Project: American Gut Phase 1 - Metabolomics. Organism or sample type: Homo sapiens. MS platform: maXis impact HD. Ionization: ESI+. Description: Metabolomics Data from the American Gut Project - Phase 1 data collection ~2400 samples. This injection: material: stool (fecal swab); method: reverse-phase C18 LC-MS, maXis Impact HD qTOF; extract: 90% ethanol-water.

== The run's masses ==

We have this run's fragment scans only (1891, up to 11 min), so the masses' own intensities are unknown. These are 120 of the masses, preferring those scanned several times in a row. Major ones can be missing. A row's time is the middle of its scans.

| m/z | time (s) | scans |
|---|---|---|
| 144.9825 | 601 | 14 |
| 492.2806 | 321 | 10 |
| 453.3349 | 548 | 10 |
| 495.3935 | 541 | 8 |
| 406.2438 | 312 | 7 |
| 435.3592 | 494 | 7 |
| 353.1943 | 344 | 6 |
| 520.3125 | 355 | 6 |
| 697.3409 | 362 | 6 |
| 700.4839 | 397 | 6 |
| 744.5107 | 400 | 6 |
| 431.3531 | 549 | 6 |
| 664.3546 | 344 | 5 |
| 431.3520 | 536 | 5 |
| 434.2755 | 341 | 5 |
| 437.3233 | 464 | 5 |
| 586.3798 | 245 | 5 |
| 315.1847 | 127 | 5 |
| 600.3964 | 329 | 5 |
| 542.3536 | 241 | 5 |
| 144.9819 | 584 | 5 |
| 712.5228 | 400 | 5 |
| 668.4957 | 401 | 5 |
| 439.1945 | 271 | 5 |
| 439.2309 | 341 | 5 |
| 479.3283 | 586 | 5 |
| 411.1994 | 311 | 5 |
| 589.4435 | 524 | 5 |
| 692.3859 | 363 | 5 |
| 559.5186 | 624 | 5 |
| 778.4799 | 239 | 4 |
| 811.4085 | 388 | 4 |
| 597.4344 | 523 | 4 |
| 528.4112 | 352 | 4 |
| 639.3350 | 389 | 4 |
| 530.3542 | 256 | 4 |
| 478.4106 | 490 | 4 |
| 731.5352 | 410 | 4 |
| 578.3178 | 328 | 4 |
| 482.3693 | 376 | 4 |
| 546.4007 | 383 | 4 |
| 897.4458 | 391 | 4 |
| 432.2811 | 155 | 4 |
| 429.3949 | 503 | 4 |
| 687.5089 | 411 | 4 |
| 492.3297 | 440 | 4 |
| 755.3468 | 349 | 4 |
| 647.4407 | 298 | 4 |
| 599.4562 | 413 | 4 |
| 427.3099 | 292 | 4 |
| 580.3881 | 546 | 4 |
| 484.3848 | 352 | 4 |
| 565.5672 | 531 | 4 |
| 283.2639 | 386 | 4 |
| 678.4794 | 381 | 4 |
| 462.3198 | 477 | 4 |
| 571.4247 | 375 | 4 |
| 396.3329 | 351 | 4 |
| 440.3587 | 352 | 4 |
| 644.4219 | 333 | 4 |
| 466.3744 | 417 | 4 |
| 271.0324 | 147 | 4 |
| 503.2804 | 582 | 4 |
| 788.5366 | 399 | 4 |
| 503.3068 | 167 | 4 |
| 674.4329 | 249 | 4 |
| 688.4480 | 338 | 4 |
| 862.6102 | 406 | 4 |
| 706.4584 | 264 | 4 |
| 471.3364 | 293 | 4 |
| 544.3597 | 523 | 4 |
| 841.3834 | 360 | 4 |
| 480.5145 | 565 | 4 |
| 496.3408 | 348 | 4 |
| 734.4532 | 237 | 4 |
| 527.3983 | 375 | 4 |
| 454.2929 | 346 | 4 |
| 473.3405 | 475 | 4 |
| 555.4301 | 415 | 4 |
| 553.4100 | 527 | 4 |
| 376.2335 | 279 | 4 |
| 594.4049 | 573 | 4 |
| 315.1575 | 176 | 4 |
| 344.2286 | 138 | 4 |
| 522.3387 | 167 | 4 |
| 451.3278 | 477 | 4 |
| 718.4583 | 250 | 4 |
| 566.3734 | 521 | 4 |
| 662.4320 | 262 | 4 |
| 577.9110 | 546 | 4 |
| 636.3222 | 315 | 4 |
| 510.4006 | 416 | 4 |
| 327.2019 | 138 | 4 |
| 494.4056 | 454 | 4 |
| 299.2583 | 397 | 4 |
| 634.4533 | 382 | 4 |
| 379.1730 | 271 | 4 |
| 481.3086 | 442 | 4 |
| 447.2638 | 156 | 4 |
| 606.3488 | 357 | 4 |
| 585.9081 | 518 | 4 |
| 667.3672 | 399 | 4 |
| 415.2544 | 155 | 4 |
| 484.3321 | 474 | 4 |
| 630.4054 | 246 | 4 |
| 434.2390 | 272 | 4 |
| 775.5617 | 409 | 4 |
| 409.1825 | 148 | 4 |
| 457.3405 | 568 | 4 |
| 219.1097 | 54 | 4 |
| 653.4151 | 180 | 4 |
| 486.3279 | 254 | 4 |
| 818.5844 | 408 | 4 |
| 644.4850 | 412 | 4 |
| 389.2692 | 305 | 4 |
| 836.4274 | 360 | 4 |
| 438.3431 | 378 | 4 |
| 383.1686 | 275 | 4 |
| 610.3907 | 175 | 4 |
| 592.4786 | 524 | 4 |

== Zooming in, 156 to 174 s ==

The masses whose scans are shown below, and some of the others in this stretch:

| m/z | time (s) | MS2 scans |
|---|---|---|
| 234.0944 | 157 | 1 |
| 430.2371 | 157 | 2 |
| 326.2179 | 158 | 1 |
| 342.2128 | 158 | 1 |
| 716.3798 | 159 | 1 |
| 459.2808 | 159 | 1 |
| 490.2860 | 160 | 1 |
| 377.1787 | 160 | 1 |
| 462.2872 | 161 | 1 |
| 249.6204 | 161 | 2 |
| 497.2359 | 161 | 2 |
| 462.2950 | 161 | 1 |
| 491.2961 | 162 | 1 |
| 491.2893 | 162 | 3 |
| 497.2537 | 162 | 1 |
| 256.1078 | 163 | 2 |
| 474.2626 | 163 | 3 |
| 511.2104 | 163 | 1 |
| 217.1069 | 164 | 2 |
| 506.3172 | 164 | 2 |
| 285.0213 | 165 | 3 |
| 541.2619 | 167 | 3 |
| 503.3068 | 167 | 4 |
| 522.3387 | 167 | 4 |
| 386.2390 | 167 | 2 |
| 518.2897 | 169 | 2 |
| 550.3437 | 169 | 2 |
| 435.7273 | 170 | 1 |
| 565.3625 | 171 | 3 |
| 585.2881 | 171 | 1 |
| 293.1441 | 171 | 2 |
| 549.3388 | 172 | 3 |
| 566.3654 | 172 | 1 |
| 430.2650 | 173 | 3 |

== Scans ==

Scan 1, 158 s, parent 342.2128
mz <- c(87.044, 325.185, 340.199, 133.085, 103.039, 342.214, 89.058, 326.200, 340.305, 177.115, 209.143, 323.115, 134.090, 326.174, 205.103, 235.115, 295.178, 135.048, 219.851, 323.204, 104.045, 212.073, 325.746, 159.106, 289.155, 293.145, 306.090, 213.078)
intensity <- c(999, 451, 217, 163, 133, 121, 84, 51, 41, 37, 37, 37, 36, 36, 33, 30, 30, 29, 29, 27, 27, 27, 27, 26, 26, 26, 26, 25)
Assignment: Best ion formula, uncertain: C14H32NO8+.
Peak assignments: 87.044 = C4H7O2+ | 103.039 = C4H7O3+ | 325.185 = C14H29O8+ (loss of NH3) | 342.214 = C14H32NO8+ (precursor)

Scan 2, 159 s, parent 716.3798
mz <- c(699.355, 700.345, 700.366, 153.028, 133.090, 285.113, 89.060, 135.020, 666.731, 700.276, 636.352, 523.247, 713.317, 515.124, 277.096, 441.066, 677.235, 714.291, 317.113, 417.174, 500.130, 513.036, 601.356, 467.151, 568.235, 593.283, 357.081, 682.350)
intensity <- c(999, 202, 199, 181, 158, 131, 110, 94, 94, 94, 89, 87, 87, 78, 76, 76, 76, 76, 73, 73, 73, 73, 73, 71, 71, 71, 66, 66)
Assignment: Best ion formula, uncertain: C43H50N5O5+.
Peak assignments: 277.096 = C17H13N2O2+ | 317.113 = C16H17N2O5+ | 636.352 = C38H46N5O4+ (loss of C5H4O) | 699.355 = C43H47N4O5+ (loss of NH3) | 700.345 = C42H46N5O5+ (loss of CH4)

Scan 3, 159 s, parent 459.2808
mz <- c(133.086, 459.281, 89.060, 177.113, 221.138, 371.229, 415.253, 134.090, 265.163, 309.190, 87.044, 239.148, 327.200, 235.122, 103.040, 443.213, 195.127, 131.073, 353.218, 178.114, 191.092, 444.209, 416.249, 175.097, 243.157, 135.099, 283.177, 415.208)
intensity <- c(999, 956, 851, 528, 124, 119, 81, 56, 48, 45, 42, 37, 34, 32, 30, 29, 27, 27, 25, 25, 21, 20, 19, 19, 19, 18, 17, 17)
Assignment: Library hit: decaethylene glycol; C20H42O11; [M+H]+; C(COCCOCCO)OCCOCCOCCOCCOCCOCCOCCO. Isomers are not excluded.
Peak assignments: 87.044 = C4H7O2+ | 89.060 = C4H9O2+ | 221.138 = C10H21O5+ | 239.148 = C10H23O6+ | 265.163 = C12H25O6+ | 309.190 = C14H29O7+ | 327.200 = C14H31O8+ | 353.218 = C16H33O8+ | 415.253 = C18H39O10+ (loss of C2H4O) | 459.281 = C20H43O11+ (precursor)

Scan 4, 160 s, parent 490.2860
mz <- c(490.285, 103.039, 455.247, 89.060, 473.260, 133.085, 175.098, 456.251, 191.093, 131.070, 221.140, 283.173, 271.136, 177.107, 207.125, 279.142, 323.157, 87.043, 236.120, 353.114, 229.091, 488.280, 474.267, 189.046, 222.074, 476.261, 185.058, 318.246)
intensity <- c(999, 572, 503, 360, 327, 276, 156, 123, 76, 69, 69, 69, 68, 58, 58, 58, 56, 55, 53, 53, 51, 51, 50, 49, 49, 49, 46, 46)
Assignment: Best ion formula, uncertain: C20H44NO12+. Another ion of the same compound would help confirm this.
Peak assignments: 87.043 = C4H7O2+ | 89.060 = C4H9O2+ | 103.039 = C4H7O3+ | 131.070 = C6H11O3+ | 175.098 = C11H13NO+• | 191.093 = C11H13NO2+• | 207.125 = C12H17NO2+• | 221.140 = C13H19NO2+• | 222.074 = C11H12NO4+ | 229.091 = C7H17O8+ | 283.173 = C12H27O7+ | 455.247 = C20H39O11+ (loss of H2O + NH3) | 473.260 = C20H41O12+ (loss of NH3)

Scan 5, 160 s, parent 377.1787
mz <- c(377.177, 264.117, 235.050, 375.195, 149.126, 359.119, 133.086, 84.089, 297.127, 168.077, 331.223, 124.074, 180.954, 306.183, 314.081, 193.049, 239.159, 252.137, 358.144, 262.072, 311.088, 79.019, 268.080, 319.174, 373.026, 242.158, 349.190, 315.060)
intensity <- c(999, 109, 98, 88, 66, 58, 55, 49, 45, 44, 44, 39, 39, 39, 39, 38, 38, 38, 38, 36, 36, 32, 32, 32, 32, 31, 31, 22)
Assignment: Best ion formula, uncertain: C15H30NaO9+. Another ion of the same compound would help confirm this.

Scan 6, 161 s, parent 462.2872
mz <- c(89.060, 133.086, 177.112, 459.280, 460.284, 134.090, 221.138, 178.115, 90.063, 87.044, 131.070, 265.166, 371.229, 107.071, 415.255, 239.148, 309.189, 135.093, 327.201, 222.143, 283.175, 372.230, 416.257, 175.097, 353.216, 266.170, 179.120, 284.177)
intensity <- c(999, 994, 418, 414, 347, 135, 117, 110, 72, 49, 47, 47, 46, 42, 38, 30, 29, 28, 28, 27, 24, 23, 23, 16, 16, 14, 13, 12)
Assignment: Low-mass fragments fit 89.060 C4H9O2+. Often a marker: 89.060 (polyethylene glycol unit); isomers are possible.

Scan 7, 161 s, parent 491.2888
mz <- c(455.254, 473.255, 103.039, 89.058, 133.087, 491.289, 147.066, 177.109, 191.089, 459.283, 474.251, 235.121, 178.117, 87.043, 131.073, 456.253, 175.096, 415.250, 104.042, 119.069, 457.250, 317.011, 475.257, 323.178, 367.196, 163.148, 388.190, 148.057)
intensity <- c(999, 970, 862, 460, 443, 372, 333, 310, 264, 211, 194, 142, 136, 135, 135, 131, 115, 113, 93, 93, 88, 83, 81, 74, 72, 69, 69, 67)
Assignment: Best ion formula, uncertain: C28H44O5P+. This spectrum alone may not be enough to confirm it.

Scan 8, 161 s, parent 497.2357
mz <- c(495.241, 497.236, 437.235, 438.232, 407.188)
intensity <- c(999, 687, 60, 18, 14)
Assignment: Elutes with scan 3, and together they fit one molecule, C20H42O11, as [M+H]+ there and [M+K]+ here. So this ion is probably C20H42KO11+.

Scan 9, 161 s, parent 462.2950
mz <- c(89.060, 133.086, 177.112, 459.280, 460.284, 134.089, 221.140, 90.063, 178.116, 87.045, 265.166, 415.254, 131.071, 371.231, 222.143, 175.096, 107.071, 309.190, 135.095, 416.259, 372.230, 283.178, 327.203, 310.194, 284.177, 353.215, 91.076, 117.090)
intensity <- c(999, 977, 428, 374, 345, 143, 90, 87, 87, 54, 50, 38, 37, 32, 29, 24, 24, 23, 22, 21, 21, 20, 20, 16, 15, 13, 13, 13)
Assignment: Low-mass fragments fit 89.060 C4H9O2+. Often a marker: 89.060 (polyethylene glycol unit); isomers are possible. Formula candidates: C23H45NO6P+, score 0.08.

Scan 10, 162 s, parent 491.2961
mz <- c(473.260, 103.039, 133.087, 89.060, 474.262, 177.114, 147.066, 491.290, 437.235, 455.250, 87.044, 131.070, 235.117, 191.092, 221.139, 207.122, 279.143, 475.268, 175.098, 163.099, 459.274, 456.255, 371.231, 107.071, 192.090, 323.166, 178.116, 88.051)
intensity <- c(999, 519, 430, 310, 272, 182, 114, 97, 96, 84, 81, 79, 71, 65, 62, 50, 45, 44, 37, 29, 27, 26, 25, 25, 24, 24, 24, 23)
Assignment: Low-mass fragments fit 103.039 C4H7O3+, 89.060 C4H9O2+, 87.044 C4H7O2+. Often a marker: 89.060 (polyethylene glycol unit); isomers are possible. Formula candidates: C23H43N2O9+, score 0.11.

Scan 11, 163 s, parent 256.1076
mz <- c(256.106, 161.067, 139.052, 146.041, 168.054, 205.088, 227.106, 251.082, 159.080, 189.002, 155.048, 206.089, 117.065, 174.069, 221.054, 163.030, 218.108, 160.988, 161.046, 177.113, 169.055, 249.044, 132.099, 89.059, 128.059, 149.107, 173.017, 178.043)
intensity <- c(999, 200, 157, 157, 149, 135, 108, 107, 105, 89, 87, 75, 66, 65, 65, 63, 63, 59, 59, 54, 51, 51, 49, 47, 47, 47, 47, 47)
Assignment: Low-mass fragments fit 117.065 C4H9N2O2+, 89.059 C4H9O2+. Often a marker: 89.059 (polyethylene glycol unit); isomers are possible.

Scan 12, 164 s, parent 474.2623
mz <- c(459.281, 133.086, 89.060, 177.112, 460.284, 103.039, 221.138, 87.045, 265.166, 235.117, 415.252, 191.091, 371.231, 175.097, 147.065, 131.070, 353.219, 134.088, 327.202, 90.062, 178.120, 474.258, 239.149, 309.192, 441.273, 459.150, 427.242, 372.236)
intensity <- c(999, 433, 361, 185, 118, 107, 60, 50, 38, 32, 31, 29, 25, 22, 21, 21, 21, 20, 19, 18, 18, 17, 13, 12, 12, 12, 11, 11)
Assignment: Low-mass fragments fit 103.039 C4H7O3+, 89.060 C4H9O2+, 87.045 C4H7O2+. Often a marker: 89.060 (polyethylene glycol unit); isomers are possible.

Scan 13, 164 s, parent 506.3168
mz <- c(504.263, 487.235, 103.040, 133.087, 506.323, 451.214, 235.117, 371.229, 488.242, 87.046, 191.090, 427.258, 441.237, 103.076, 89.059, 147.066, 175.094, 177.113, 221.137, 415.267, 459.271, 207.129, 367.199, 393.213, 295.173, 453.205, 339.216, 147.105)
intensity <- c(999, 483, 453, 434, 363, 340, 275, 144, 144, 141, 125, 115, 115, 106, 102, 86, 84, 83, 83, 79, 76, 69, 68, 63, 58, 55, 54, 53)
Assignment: The ion is C21H48NO12+.

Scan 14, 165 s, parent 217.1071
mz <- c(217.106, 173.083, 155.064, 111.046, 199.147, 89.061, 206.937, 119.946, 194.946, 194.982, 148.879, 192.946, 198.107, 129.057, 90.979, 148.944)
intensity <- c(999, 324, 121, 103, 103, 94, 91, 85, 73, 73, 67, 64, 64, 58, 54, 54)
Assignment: The ion is C10H17O5+. This scan alone may not settle the call.

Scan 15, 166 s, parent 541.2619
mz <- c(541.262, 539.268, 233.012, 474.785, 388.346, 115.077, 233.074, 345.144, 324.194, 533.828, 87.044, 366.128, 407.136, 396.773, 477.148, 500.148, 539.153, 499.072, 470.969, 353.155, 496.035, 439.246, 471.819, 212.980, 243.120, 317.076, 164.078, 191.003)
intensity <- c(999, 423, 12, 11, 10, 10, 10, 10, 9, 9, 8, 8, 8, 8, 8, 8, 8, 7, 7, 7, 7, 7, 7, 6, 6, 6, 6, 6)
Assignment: Best ion formula, uncertain: C22H46KO12+. Another ion of the same compound would help confirm this.

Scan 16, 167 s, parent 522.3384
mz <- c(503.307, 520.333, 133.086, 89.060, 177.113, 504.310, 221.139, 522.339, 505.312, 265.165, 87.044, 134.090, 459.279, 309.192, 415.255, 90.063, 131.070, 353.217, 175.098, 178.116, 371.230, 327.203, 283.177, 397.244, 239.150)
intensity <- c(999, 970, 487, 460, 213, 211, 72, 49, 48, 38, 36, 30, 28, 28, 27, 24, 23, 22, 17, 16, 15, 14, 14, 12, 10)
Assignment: Low-mass fragments fit 89.060 C4H9O2+. Often a marker: 89.060 (polyethylene glycol unit); isomers are possible.

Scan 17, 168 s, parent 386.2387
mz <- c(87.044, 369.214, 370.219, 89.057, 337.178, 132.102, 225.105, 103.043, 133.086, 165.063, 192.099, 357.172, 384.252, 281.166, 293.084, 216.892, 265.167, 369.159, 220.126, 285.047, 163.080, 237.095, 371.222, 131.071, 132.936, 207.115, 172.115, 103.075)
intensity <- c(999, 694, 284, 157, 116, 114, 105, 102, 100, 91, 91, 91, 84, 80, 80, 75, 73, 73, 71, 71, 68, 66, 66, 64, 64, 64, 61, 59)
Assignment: Likely formula C16H32O9 ([M+NH4]+, ion C16H36NO9+). This scan alone may not settle the call.
Peak assignments: 87.044 = C4H7O2+ | 103.075 = C5H11O2+ | 131.071 = C6H11O3+ | 207.115 = C16H15+

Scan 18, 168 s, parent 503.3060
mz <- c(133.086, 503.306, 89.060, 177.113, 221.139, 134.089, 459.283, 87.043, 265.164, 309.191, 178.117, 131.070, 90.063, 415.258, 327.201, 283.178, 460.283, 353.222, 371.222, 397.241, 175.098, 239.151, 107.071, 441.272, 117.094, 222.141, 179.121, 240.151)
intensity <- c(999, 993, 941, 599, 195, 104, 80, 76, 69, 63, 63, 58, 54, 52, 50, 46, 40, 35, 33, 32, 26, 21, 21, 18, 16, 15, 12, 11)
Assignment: undecaethylene glycol, C22H46O12, [M+H]+, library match (level 2). SMILES OCCOCCOCCOCCOCCOCCOCCOCCOCCOCCOCCO No standard was run, so an isomer is possible. (Organic oxygen compounds > Organooxygen compounds).
Peak assignments: 87.043 = C4H7O2+ | 89.060 = C4H9O2+ | 107.071 = C4H11O3+ | 131.070 = C6H11O3+ | 221.139 = C10H21O5+ | 265.164 = C12H25O6+ | 327.201 = C14H31O8+ | 503.306 = C22H47O12+ (precursor)

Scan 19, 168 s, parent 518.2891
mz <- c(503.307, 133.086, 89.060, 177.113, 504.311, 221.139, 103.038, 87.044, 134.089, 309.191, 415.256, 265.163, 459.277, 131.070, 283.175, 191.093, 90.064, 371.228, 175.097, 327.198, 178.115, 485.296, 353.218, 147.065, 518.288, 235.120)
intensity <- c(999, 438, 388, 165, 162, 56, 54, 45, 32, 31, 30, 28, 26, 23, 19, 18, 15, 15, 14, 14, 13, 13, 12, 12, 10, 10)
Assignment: Low-mass fragments fit 103.038 C4H7O3+, 89.060 C4H9O2+. Often a marker: 89.060 (polyethylene glycol unit); isomers are possible.

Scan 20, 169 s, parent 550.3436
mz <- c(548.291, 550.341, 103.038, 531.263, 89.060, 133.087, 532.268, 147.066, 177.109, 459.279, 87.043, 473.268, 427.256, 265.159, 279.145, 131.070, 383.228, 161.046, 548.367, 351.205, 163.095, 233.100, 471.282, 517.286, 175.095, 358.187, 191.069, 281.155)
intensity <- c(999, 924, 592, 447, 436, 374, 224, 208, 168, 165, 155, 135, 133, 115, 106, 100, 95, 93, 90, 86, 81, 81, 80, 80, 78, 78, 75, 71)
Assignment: Likely formula C23H48O13 ([M+NH4]+, ion C23H52NO13+).

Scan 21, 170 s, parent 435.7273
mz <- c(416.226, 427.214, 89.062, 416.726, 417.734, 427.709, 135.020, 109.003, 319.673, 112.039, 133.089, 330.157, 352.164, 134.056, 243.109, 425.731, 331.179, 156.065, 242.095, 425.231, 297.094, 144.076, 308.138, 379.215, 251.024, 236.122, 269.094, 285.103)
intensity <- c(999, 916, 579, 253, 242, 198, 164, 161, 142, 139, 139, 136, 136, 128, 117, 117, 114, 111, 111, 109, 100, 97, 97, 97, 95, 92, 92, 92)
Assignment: Low-mass fragments fit 144.076 C5H10N3O2+, 112.039 C5H6NO2+.

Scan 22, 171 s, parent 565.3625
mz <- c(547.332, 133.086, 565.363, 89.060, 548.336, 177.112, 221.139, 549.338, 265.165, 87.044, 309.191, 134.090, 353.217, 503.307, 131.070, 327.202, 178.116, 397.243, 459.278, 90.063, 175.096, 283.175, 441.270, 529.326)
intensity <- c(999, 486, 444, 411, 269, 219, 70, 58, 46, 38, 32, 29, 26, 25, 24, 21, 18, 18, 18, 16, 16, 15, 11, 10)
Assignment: Low-mass fragments fit 89.060 C4H9O2+. Often a marker: 89.060 (polyethylene glycol unit); isomers are possible.

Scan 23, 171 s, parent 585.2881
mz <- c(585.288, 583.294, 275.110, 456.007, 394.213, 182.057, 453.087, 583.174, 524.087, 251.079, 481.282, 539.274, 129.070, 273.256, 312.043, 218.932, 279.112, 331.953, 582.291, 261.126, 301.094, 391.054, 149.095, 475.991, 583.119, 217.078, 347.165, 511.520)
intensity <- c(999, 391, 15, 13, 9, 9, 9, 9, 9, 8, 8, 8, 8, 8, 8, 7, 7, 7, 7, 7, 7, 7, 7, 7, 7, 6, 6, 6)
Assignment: Best ion formula, uncertain: C24H50KO13+. This scan alone may not settle the call.

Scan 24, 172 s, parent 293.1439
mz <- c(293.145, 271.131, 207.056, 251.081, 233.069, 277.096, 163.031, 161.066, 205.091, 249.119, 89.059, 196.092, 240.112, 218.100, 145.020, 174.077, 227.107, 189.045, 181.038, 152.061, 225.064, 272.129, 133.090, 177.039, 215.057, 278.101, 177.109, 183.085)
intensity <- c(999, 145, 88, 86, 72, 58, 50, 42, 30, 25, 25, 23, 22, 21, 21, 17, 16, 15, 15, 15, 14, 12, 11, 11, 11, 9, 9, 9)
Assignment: Likely calcium adduct ion: CaC15H25O3+.

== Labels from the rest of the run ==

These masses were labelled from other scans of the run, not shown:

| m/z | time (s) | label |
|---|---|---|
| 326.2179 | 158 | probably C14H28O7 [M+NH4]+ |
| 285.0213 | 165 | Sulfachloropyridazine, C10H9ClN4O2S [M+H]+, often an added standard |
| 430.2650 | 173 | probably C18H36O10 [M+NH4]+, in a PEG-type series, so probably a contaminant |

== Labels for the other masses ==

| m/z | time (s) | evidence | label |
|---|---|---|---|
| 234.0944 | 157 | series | likely an ethoxylated polymer, one of a series with steps of C2H4O |
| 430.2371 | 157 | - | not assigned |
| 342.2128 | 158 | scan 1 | tentatively C14H32NO8+, in a PEG-type series, so probably a contaminant |
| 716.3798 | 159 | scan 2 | tentatively C43H50N5O5+ |
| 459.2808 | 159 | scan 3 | putatively decaethylene glycol, C20H42O11 [M+H]+, usually a lab contaminant |
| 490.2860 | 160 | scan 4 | tentatively C20H44NO12+ |
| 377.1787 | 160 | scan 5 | tentatively C15H30NaO9+ |
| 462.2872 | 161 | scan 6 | not assigned |
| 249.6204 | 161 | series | likely an ethoxylated polymer, one of a series with steps of C2H4O |
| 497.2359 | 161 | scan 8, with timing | probably [M+K]+ of the molecule that gives 459.2808 (putatively decaethylene glycol), usually a lab contaminant |
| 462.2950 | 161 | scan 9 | not assigned |
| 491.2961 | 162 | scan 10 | not assigned |
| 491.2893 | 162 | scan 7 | tentatively C28H44O5P+ |
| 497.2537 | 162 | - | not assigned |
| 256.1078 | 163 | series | likely an ethoxylated polymer, one of a series with steps of C2H4O |
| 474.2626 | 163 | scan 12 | not assigned |
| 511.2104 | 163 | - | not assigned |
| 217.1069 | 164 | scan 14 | probably C10H17O5+ |
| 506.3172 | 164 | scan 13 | probably C21H48NO12+, in a PEG-type series, so probably a contaminant |
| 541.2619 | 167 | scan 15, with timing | probably [M+K]+ of the molecule that gives 503.3068 (putatively undecaethylene glycol), usually a lab contaminant |
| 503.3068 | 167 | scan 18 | putatively undecaethylene glycol, C22H46O12 [M+H]+, usually a lab contaminant |
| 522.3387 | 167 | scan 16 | not assigned |
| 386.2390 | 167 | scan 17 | probably C16H32O9 [M+NH4]+, in a PEG-type series, so probably a contaminant |
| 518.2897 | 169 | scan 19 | not assigned |
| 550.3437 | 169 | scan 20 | probably C23H48O13 [M+NH4]+, in a PEG-type series, so probably a contaminant |
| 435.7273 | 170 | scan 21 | not assigned |
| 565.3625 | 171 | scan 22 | not assigned |
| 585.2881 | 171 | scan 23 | tentatively C24H50KO13+, in a PEG-type series, so probably a contaminant |
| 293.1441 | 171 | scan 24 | probably a calcium adduct ion |
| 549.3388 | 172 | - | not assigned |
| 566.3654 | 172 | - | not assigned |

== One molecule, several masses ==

- At 159 s, 2 masses probably come from one molecule, putatively decaethylene glycol (C20H42O11), usually a lab contaminant: 459.2808 [M+H]+ and 497.2359 [M+K]+.
- At 167 s, 2 masses probably come from one molecule, putatively undecaethylene glycol (C22H46O12), usually a lab contaminant: 503.3068 [M+H]+ and 541.2619 [M+K]+.